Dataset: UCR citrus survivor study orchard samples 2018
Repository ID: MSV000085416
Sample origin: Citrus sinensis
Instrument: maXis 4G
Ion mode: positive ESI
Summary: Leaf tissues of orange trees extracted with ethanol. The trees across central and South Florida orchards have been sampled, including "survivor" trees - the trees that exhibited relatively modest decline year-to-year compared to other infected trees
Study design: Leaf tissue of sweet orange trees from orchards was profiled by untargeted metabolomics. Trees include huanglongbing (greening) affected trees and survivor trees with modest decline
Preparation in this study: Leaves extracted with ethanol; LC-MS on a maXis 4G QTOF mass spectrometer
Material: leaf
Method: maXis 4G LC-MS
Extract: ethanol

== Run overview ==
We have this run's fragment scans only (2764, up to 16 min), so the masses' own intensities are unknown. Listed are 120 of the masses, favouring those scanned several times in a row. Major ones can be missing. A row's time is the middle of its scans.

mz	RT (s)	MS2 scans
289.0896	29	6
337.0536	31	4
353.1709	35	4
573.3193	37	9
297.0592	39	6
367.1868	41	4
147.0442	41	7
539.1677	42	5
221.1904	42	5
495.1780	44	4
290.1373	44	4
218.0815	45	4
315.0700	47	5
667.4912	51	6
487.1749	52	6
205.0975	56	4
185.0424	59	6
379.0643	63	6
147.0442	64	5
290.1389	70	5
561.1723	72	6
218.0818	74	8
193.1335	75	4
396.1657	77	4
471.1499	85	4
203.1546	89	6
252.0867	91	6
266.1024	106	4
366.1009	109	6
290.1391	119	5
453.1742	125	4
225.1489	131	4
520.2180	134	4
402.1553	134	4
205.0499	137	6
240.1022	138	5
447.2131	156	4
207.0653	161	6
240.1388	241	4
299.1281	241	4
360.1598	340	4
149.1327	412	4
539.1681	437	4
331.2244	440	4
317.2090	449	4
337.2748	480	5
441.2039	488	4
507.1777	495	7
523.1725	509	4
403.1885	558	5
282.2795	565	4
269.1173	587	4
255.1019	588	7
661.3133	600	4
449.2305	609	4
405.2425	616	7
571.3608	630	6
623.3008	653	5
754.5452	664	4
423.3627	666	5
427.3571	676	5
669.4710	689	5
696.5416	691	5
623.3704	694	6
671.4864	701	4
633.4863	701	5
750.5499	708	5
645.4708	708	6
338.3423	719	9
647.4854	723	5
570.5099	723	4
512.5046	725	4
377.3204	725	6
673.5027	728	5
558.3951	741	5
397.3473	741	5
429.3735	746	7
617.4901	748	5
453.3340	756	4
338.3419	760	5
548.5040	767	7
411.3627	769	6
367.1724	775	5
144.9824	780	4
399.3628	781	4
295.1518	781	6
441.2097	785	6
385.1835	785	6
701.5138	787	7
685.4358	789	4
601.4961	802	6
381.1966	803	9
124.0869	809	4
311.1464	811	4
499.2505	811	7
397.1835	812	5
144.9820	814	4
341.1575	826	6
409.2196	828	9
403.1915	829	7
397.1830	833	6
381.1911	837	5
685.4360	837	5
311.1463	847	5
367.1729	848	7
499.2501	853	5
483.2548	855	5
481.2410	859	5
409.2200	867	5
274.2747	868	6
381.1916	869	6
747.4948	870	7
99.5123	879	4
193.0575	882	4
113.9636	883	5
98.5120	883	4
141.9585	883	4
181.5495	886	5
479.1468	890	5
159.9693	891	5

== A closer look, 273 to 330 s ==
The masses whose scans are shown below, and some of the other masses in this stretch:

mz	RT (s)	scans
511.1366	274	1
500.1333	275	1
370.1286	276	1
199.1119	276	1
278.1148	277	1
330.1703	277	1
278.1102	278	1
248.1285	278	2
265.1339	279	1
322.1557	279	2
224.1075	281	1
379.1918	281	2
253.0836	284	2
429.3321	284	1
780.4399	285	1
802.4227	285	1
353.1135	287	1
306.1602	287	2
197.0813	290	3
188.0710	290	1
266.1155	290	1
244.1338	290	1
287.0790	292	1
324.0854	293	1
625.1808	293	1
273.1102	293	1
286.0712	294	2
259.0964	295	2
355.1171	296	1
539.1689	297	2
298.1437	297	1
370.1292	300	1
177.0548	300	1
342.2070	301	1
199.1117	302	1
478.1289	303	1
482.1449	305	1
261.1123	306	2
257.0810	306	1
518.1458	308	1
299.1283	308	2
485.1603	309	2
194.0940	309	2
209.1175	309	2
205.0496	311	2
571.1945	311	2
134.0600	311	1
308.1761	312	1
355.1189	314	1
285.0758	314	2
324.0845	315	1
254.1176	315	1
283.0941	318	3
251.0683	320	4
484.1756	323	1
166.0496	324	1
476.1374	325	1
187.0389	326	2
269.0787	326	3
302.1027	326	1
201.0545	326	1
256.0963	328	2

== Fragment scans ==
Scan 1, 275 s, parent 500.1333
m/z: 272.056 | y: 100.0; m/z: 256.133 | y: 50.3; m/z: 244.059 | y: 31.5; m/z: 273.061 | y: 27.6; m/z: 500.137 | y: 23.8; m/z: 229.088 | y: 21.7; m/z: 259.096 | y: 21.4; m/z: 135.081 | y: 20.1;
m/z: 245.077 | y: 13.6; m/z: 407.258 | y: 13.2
Best ion formula, uncertain: C28H22NO8+.
Annotated peaks: 135.081: C9H11O+; 229.088: C17H11N+•; 244.059: C13H10NO4+; 259.096: C15H15O4+; 272.056: C14H10NO5+; 500.137: C28H22NO8+ precursor

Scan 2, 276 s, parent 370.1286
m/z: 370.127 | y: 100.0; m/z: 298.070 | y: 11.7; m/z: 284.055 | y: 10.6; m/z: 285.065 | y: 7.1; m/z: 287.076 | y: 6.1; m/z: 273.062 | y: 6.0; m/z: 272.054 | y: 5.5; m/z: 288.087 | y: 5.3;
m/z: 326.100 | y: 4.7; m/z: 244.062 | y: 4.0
Best ion formula, uncertain: C20H20NO6+. A better scan would help confirm this.
Annotated peaks: 272.054: C14H10NO5+; 273.062: C14H11NO5+•; 284.055: C15H10NO5+; 288.087: C15H14NO5+; 298.070: C16H12NO5+; 370.127: C20H20NO6+ precursor

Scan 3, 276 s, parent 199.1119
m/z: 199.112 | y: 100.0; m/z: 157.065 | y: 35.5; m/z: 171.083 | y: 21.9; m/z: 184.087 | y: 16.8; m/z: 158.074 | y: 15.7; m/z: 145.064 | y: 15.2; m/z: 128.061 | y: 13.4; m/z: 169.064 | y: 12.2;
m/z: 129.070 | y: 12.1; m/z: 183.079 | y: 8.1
Composition C14H15O+; not identified further.
Annotated peaks: 129.070: C10H9+; 145.064: C10H9O+; 157.065: C11H9O+; 169.064: C12H9O+; 184.087: C13H12O+•

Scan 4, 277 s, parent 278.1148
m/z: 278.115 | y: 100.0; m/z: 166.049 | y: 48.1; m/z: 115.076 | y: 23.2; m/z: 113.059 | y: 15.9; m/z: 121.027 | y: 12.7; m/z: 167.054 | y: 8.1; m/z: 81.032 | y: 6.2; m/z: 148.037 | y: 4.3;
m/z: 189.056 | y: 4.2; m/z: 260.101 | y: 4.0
Composition C16H17NNaO2+; not identified further. This ion alone may not settle the call.

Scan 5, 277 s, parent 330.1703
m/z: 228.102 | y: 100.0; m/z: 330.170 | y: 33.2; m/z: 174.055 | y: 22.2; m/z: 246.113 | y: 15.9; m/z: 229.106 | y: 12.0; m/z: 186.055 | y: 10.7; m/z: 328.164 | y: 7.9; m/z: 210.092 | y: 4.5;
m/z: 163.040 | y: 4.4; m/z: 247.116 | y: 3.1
Likely formula C19H23NO4 ([M+H]+, ion C19H24NO4+). Likely class: Quinolines and derivatives.
Annotated peaks: 174.055: C10H8NO2+; 186.055: C11H8NO2+; 210.092: C14H12NO+; 228.102: C14H14NO2+; 246.113: C14H16NO3+

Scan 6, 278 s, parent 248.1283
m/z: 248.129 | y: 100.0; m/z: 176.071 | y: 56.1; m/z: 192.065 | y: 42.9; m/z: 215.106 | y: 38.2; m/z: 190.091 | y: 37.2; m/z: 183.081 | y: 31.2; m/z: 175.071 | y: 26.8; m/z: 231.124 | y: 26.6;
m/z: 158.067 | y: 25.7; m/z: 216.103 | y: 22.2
Likely formula C14H17NO3 ([M+H]+, ion C14H18NO3+).
Annotated peaks: 176.071: C10H10NO2+; 183.081: C13H11O+; 192.065: C10H10NO3+; 231.124: C14H17NO2+•; 248.129: C14H18NO3+ precursor

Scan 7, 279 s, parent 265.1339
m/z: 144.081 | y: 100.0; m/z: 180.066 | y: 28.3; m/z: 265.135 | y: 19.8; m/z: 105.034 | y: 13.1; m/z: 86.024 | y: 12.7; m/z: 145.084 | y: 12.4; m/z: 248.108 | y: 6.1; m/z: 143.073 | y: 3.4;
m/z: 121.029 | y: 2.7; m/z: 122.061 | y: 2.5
[M+H]+ of C17H16N2O; best candidate, uncertain: N-[2-(1H-indol-3-yl)ethyl]benzamide, O=C(NCCc1c[nH]c2ccccc12)c1ccccc1. Likely class: Indoles and derivatives.
Annotated peaks: 105.034: C7H5O+; 144.081: C10H10N+; 265.135: C17H17N2O+ precursor
Possible structures for C17H16N2O [M+H]+ (probability): N-[2-(1H-indol-3-yl)ethyl]benzamide, O=C(NCCc1c[nH]c2ccccc12)c1ccccc1 68%; 2-[2-(1H-indol-3-yl)ethyliminomethyl]phenol, Oc1ccccc1C=NCCc1c[nH]c2ccccc12 5%; other 27%

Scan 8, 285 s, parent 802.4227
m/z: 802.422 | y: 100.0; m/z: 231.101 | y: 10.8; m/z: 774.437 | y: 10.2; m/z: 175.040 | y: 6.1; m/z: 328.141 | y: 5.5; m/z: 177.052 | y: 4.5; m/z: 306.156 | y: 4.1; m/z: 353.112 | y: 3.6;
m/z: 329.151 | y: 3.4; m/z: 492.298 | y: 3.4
Likely formula C39H57N9O8 ([M+Na]+, ion C39H57N9NaO8+). Likely class: Carboxylic acids and derivatives. This ion alone may not settle the call.
Annotated peaks: 175.040: C10H7O3+; 231.101: C14H15O3+; 802.422: C39H57N9NaO8+ precursor

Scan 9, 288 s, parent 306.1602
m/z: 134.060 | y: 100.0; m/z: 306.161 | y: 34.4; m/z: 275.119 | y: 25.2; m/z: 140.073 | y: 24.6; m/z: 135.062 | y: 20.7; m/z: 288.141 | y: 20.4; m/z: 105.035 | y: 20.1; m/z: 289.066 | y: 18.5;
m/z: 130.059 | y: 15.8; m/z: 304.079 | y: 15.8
Best ion formula, uncertain: C19H20N3O+. Much of the strong signal is not assigned to this ion.

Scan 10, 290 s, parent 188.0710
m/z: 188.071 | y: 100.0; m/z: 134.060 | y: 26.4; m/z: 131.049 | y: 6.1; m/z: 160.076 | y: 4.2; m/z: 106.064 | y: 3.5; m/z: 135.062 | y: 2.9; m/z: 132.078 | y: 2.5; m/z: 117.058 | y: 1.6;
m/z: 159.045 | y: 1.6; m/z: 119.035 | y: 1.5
Composition C11H10NO2+; not identified further. A better scan would help confirm this.
Annotated peaks: 106.064: C7H8N+; 131.049: C9H7O+; 134.060: C8H8NO+; 160.076: C10H10NO+; 188.071: C11H10NO2+ precursor

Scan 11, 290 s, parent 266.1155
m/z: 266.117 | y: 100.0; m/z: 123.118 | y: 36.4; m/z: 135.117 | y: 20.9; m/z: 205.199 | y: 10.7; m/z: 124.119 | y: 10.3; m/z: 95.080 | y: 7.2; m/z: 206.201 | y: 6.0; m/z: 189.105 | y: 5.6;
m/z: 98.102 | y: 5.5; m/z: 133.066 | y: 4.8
Low-mass fragments fit 135.117 C10H15+. Formula: undetermined. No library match.

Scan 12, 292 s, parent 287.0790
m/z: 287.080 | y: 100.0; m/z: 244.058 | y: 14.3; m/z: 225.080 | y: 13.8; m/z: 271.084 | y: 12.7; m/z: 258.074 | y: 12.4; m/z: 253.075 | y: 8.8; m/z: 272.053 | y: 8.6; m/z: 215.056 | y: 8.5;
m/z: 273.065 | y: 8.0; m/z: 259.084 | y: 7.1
Neutral losses: CO to 259.084. Formula: undetermined. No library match.

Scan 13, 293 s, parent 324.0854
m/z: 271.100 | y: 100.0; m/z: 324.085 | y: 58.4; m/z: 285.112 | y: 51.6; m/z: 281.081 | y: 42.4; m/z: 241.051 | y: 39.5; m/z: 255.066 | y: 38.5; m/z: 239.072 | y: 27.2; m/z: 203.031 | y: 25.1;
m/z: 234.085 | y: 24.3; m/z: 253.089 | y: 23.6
Best ion formula, uncertain: C16H15NNaO5+. This ion alone may not settle the call.

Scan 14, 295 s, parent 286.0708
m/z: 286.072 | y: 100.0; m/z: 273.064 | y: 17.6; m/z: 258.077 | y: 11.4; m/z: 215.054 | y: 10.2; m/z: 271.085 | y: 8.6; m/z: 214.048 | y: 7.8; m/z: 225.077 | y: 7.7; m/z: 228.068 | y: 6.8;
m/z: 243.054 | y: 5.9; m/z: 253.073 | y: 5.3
Neutral losses: CO to 258.077. Formula: undetermined. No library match.

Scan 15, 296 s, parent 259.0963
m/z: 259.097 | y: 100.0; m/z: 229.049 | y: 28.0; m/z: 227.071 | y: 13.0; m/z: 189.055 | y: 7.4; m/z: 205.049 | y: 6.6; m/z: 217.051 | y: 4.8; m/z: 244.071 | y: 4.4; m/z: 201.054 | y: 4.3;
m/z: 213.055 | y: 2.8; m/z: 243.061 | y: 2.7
Likely formula C15H14O4 ([M+H]+, ion C15H15O4+). Likely class: Coumarins and derivatives.
Annotated peaks: 189.055: C11H9O3+; 201.054: C12H9O3+; 205.049: C11H9O4+; 213.055: C13H9O3+; 227.071: C14H11O3+; 229.049: C13H9O4+; 259.097: C15H15O4+ precursor
Possible structures for C15H14O4 [M+H]+ (probability): Xanthoxyletin, COc1c2c(cc3oc(=O)ccc13)OC(C)(C)C=C2 24%; 5-Methoxyseselin, COc1cc2c(c3oc(=O)ccc13)C=CC(C)(C)O2 7%; other 69%

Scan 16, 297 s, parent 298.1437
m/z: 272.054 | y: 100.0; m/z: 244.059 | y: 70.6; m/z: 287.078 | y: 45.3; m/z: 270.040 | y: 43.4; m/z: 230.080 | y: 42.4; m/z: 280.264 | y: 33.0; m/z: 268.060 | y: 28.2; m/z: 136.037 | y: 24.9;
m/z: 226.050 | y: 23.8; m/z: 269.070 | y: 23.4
Best ion formula, uncertain: C18H20NO3+. Much of the strong signal is not assigned to this ion.

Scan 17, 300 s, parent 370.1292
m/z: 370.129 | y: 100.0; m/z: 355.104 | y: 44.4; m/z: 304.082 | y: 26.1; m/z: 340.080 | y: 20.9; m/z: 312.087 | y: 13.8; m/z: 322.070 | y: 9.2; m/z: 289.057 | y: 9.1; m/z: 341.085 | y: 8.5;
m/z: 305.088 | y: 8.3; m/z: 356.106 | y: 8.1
Best ion formula, uncertain: C20H20NO6+.
Annotated peaks: 289.057: C14H11NO6+•; 304.082: C15H14NO6+; 312.087: C17H14NO5+; 322.070: C18H12NO5+; 340.080: C18H14NO6+; 355.104: C19H17NO6+•; 370.129: C20H20NO6+ precursor

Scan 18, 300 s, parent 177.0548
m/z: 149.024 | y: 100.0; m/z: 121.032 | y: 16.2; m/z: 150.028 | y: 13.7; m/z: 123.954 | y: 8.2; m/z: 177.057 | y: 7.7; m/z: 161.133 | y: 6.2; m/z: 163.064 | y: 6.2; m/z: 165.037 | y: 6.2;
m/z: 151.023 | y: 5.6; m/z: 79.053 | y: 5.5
[M+H-H2O]+ of C10H10O4; best candidate, uncertain: Monoethyl phthalate, CCOC(=O)c1ccccc1C(=O)O. Likely class: Benzene and substituted derivatives. A better scan would help confirm this.
Annotated peaks: 149.024: C8H5O3+
Possible structures for C10H10O4 [M+H-H2O]+ (probability): Monoethyl phthalate, CCOC(=O)c1ccccc1C(=O)O 56%; other 44%

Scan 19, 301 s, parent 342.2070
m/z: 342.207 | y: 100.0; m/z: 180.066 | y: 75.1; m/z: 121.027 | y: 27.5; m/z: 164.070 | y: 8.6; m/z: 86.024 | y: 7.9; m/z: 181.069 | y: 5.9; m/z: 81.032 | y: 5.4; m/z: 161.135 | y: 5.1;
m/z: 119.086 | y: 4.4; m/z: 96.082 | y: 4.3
Best ion formula, uncertain: C21H28NO3+.
Annotated peaks: 86.024: C3H4NO2+; 164.070: C9H10NO2+; 180.066: C9H10NO3+; 342.207: C21H28NO3+ precursor

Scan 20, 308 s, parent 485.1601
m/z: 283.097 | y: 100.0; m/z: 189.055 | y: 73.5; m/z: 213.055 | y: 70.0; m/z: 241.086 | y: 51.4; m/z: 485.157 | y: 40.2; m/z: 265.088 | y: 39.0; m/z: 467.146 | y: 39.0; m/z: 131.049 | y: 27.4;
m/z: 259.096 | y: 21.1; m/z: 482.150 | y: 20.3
Best ion formula, uncertain: C29H25O7+.
Annotated peaks: 131.049: C9H7O+; 189.055: C11H9O3+; 213.055: C13H9O3+; 241.086: C15H13O3+; 259.096: C15H15O4+; 283.097: C17H15O4+; 467.146: C29H23O6+; 485.157: C29H25O7+ precursor

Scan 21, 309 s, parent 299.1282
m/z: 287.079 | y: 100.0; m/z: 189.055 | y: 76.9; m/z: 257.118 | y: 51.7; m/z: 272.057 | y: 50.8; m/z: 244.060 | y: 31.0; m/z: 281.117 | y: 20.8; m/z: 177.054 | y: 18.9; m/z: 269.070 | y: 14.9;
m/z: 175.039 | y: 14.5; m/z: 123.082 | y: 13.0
Best ion formula, uncertain: C18H19O4+. A better scan would help confirm this. Much of the strong signal is not assigned to this ion.

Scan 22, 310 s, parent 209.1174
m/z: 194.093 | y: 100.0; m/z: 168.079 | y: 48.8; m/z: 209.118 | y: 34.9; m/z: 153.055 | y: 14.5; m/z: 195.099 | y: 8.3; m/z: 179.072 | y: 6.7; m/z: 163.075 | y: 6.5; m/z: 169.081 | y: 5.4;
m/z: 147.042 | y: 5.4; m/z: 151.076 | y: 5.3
[M+H]+ of C12H16O3; best candidate, uncertain: Elemicin, C=CCc1cc(OC)c(OC)c(OC)c1. Likely class: Phenol ethers.
Annotated peaks: 151.076: C9H11O2+; 153.055: C8H9O3+; 163.075: C10H11O2+; 168.079: C9H12O3+•; 194.093: C11H14O3+•; 209.118: C12H17O3+ precursor
Possible structures for C12H16O3 [M+H]+ (probability): Elemicin, C=CCc1cc(OC)c(OC)c(OC)c1 54%; gamma-Asarone, C=CCc1cc(OC)c(OC)cc1OC 15%; 1,2,3-trimethoxy-4-prop-2-enylbenzene, C=CCc1ccc(OC)c(OC)c1OC 5%; other 26%

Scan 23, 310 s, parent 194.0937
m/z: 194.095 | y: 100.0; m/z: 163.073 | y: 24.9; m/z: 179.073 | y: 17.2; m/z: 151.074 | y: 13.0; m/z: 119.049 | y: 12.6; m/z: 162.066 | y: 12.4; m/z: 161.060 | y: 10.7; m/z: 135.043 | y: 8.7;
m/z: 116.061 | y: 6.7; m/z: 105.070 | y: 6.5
Neutral losses: CH4O to 162.066. Low-mass fragments fit 105.070 C8H9+. Formula: undetermined. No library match.

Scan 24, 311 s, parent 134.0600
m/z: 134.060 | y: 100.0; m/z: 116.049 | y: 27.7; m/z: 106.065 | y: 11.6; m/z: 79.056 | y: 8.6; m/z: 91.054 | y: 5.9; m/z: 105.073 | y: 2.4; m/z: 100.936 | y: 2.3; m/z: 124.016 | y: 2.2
Composition C8H8NO+; not identified further. May be an in-source fragment.
Annotated peaks: 91.054: C7H7+; 106.065: C7H8N+; 116.049: C8H6N+; 134.060: C8H8NO+ precursor

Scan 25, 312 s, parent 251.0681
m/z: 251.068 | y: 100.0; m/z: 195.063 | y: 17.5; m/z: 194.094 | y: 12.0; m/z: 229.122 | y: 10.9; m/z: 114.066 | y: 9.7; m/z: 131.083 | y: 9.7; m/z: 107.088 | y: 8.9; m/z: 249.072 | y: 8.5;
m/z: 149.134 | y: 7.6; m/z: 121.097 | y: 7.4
Low-mass fragments fit 121.097 C4H13N2O2+. Formula: undetermined. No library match.

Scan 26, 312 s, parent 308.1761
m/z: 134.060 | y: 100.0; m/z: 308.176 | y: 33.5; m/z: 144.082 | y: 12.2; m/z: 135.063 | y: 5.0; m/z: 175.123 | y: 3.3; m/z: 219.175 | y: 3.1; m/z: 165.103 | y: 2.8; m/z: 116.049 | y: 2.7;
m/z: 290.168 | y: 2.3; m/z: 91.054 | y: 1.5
[M+H]+ of C19H21N3O, probably Evodiamide, CNc1ccccc1C(=O)N(C)CCc1c[nH]c2ccccc12.
Annotated peaks: 134.060: C8H8NO+ (*C(=O)c1ccccc1NC); 144.082: C10H10N+ (*CCc1c[nH]c2ccccc12); 308.176: C19H22N3O+ precursor
Possible structures for C19H21N3O [M+H]+ (probability): Evodiamide, CNc1ccccc1C(=O)N(C)CCc1c[nH]c2ccccc12 74%; other 26%

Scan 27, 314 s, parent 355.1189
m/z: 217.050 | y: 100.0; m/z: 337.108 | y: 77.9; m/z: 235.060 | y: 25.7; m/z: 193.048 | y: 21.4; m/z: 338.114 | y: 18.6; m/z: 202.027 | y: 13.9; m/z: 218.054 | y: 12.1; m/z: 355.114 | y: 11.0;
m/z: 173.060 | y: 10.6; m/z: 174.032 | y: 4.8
Likely formula C20H18O6 ([M+H]+, ion C20H19O6+).
Annotated peaks: 173.060: C11H9O2+; 202.027: C11H6O4+•; 217.050: C12H9O4+; 235.060: C12H11O5+; 337.108: C20H17O5+; 355.114: C20H19O6+ precursor

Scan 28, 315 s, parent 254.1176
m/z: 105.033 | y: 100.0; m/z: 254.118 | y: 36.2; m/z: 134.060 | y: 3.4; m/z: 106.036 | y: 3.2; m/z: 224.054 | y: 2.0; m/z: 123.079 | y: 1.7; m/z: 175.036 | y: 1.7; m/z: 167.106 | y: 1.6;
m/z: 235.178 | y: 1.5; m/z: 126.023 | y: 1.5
Best ion formula, uncertain: C16H16NO2+. A better scan would help confirm this.
Annotated peaks: 105.033: C7H5O+; 254.118: C16H16NO2+ precursor

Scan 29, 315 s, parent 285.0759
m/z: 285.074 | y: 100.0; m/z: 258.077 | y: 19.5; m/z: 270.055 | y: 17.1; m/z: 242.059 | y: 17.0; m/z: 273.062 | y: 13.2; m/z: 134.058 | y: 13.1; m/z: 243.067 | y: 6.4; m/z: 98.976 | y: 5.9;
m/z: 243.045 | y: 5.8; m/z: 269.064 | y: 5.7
Best ion formula, uncertain: C16H13O5+.

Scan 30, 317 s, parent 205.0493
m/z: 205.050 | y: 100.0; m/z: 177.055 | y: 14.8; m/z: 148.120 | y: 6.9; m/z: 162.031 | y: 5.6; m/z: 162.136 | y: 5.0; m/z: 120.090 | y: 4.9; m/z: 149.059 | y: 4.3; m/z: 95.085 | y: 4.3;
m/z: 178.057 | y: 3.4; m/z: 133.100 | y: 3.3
Likely formula C11H8O4 ([M+H]+, ion C11H9O4+).

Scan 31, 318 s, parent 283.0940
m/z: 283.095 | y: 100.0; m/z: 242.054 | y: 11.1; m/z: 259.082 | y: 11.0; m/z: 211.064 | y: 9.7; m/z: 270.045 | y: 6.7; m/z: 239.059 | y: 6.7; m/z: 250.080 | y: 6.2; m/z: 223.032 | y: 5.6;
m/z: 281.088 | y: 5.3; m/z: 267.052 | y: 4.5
Composition C15H16NaO4+; not identified further. A better scan would help confirm this.

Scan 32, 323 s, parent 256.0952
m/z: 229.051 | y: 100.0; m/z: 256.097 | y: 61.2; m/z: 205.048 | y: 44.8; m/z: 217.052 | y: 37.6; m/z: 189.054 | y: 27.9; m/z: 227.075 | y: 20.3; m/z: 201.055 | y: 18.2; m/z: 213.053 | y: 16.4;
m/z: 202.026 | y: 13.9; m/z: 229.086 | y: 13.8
Formula: undetermined. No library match.

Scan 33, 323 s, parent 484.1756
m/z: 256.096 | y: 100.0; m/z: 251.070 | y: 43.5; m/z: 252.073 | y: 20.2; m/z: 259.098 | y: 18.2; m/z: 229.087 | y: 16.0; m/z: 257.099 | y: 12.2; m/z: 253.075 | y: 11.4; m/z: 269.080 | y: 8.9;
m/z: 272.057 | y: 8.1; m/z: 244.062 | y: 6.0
Candidate ion formulas, none certain: C21H30N3O8S+, score 0.18. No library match.

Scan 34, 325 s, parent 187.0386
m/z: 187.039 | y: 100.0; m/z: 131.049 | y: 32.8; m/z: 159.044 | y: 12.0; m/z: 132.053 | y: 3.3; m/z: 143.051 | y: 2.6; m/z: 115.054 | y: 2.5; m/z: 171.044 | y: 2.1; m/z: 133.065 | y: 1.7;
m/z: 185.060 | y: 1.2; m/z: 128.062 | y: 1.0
Composition C11H7O3+; not identified further. Likely class: Coumarins and derivatives.
Annotated peaks: 115.054: C9H7+; 131.049: C9H7O+; 159.044: C10H7O2+; 187.039: C11H7O3+ precursor

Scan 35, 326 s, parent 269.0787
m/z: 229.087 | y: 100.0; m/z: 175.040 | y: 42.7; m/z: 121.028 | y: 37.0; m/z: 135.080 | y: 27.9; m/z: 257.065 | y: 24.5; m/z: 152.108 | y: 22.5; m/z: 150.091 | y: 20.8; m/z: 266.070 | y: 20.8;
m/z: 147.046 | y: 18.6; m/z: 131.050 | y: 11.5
Best ion formula, uncertain: C14H14NaO4+.

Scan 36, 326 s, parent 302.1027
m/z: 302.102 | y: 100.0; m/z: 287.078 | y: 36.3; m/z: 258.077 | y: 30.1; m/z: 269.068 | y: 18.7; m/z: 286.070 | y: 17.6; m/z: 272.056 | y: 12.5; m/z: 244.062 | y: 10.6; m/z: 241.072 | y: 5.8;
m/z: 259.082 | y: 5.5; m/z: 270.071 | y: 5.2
Likely formula C16H15NO5 ([M+H]+, ion C16H16NO5+). Likely class: Quinolines and derivatives.
Annotated peaks: 241.072: C14H11NO3+•; 258.077: C14H12NO4+; 269.068: C15H11NO4+•; 272.056: C14H10NO5+; 286.070: C15H12NO5+; 287.078: C15H13NO5+•; 302.102: C16H16NO5+ precursor
Possible structures for C16H15NO5 [M+H]+ (probability): Citpressine I, COc1cc(O)c2c(=O)c3ccc(O)c(OC)c3n(C)c2c1 22%; 1-hydroxy-3,5,6-trimethoxy-10H-acridin-9-one, COc1cc(O)c2c(=O)c3ccc(OC)c(OC)c3[nH]c2c1 4%; grandisine I, COc1cc(O)c2c(=O)c3ccc(OC)c(O)c3n(C)c2c1 4%; other 70%

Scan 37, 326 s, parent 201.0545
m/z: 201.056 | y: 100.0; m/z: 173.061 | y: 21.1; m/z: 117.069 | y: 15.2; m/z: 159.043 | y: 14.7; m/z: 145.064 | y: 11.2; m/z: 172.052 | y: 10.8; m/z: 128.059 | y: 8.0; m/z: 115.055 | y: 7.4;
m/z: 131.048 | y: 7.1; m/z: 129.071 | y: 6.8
Best ion formula, uncertain: C12H9O3+. May be an in-source fragment.

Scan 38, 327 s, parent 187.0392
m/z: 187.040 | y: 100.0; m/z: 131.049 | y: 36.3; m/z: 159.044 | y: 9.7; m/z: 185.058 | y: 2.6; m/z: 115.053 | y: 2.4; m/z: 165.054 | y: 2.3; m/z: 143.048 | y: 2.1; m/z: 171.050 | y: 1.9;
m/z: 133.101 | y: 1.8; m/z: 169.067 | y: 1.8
Tentatively angelicin, O=c1ccc2ccc3occc3c2o1 or a related isomer (C11H6O3, [M+H]+). A better scan would help confirm this.
Annotated peaks: 115.053: C9H7+; 131.049: C9H7O+; 143.048: C10H7O+; 159.044: C10H7O2+; 187.040: C11H7O3+ precursor
Possible structures for C11H6O3 [M+H]+ (probability): O=c1cc2ccoc3ccoc(c1)c23 4%; angelicin, O=c1ccc2ccc3occc3c2o1 4%; furo[2,3-g]chromen-6-one, O=c1ccc2cc3occc3cc2o1 3%; Psoralen, O=c1ccc2cc3ccoc3cc2o1 3%; Bakuchicin, O=c1ccc2c(ccc3ccoc32)o1 3%; other 83%

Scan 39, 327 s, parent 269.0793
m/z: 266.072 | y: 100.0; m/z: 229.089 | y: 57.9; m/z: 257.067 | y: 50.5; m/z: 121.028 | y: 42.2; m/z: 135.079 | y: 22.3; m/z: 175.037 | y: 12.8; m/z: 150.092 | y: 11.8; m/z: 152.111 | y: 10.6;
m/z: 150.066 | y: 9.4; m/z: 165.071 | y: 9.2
Best ion formula, uncertain: C14H14NaO4+. A better scan would help confirm this. Much of the strong signal is not assigned to this ion.

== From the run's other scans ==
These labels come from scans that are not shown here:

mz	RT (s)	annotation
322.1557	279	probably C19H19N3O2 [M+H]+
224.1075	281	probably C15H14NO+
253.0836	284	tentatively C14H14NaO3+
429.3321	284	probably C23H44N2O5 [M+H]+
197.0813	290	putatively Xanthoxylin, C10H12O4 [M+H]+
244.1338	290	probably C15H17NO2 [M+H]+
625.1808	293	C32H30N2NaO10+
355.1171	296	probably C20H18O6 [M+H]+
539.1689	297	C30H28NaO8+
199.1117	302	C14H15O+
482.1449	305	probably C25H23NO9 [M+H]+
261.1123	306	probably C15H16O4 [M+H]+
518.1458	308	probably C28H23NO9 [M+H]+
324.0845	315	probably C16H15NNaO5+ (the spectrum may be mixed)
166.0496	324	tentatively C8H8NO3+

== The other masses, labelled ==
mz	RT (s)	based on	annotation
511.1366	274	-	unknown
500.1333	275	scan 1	tentatively C28H22NO8+
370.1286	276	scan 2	tentatively C20H20NO6+
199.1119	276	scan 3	C14H15O+
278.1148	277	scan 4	probably C16H17NNaO2+
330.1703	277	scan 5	probably C19H23NO4 [M+H]+
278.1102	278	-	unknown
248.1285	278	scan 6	probably C14H17NO3 [M+H]+
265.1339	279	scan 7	tentatively N-[2-(1H-indol-3-yl)ethyl]benzamide, C17H16N2O [M+H]+
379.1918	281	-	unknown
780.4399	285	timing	probably [M+H]+ of the molecule that gives 802.4227 (C39H57N9O8)
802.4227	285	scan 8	probably C39H57N9O8 [M+Na]+
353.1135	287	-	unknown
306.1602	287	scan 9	tentatively C19H20N3O+ (the spectrum may be mixed)
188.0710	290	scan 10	probably C11H10NO2+
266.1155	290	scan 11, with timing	probably [M+Na]+ of the molecule that gives 244.1338 (C15H17NO2)
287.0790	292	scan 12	unknown
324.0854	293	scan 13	tentatively C16H15NNaO5+
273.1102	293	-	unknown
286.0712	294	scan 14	unknown
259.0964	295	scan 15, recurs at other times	probably C15H14O4 [M+H]+ (perhaps background, or a peak's tail)
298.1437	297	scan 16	tentatively C18H20NO3+ (the spectrum may be mixed)
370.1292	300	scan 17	tentatively C20H20NO6+
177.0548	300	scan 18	tentatively Monoethyl phthalate, C10H10O4 [M+H-H2O]+, usually a lab contaminant
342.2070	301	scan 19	tentatively C21H28NO3+
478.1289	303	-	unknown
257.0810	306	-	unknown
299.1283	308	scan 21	tentatively C18H19O4+ (the spectrum may be mixed)
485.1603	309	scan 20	tentatively C29H25O7+
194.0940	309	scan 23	unknown
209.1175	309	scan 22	tentatively Elemicin, C12H16O3 [M+H]+
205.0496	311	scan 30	probably C11H8O4 [M+H]+
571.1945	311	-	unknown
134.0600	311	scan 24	C8H8NO+
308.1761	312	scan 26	likely Evodiamide, C19H21N3O [M+H]+
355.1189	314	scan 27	probably C20H18O6 [M+H]+
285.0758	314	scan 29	tentatively C16H13O5+
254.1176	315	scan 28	tentatively C16H16NO2+
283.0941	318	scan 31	probably C15H16NaO4+
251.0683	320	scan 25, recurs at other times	unknown (perhaps background, or a peak's tail)
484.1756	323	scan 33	unknown
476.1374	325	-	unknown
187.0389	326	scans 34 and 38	tentatively angelicin or an isomer, C11H6O3 [M+H]+
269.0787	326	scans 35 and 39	tentatively C14H14NaO4+
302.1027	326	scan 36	probably C16H15NO5 [M+H]+
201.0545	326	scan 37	tentatively C12H9O3+
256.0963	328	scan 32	unknown

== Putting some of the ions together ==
- At 285 s, 2 masses probably come from one molecule, C39H57N9O8: 802.4227 [M+Na]+ and 780.4399 [M+H]+.
- At 290 s, 2 masses probably come from one molecule, C15H17NO2: 244.1338 [M+H]+ and 266.1155 [M+Na]+.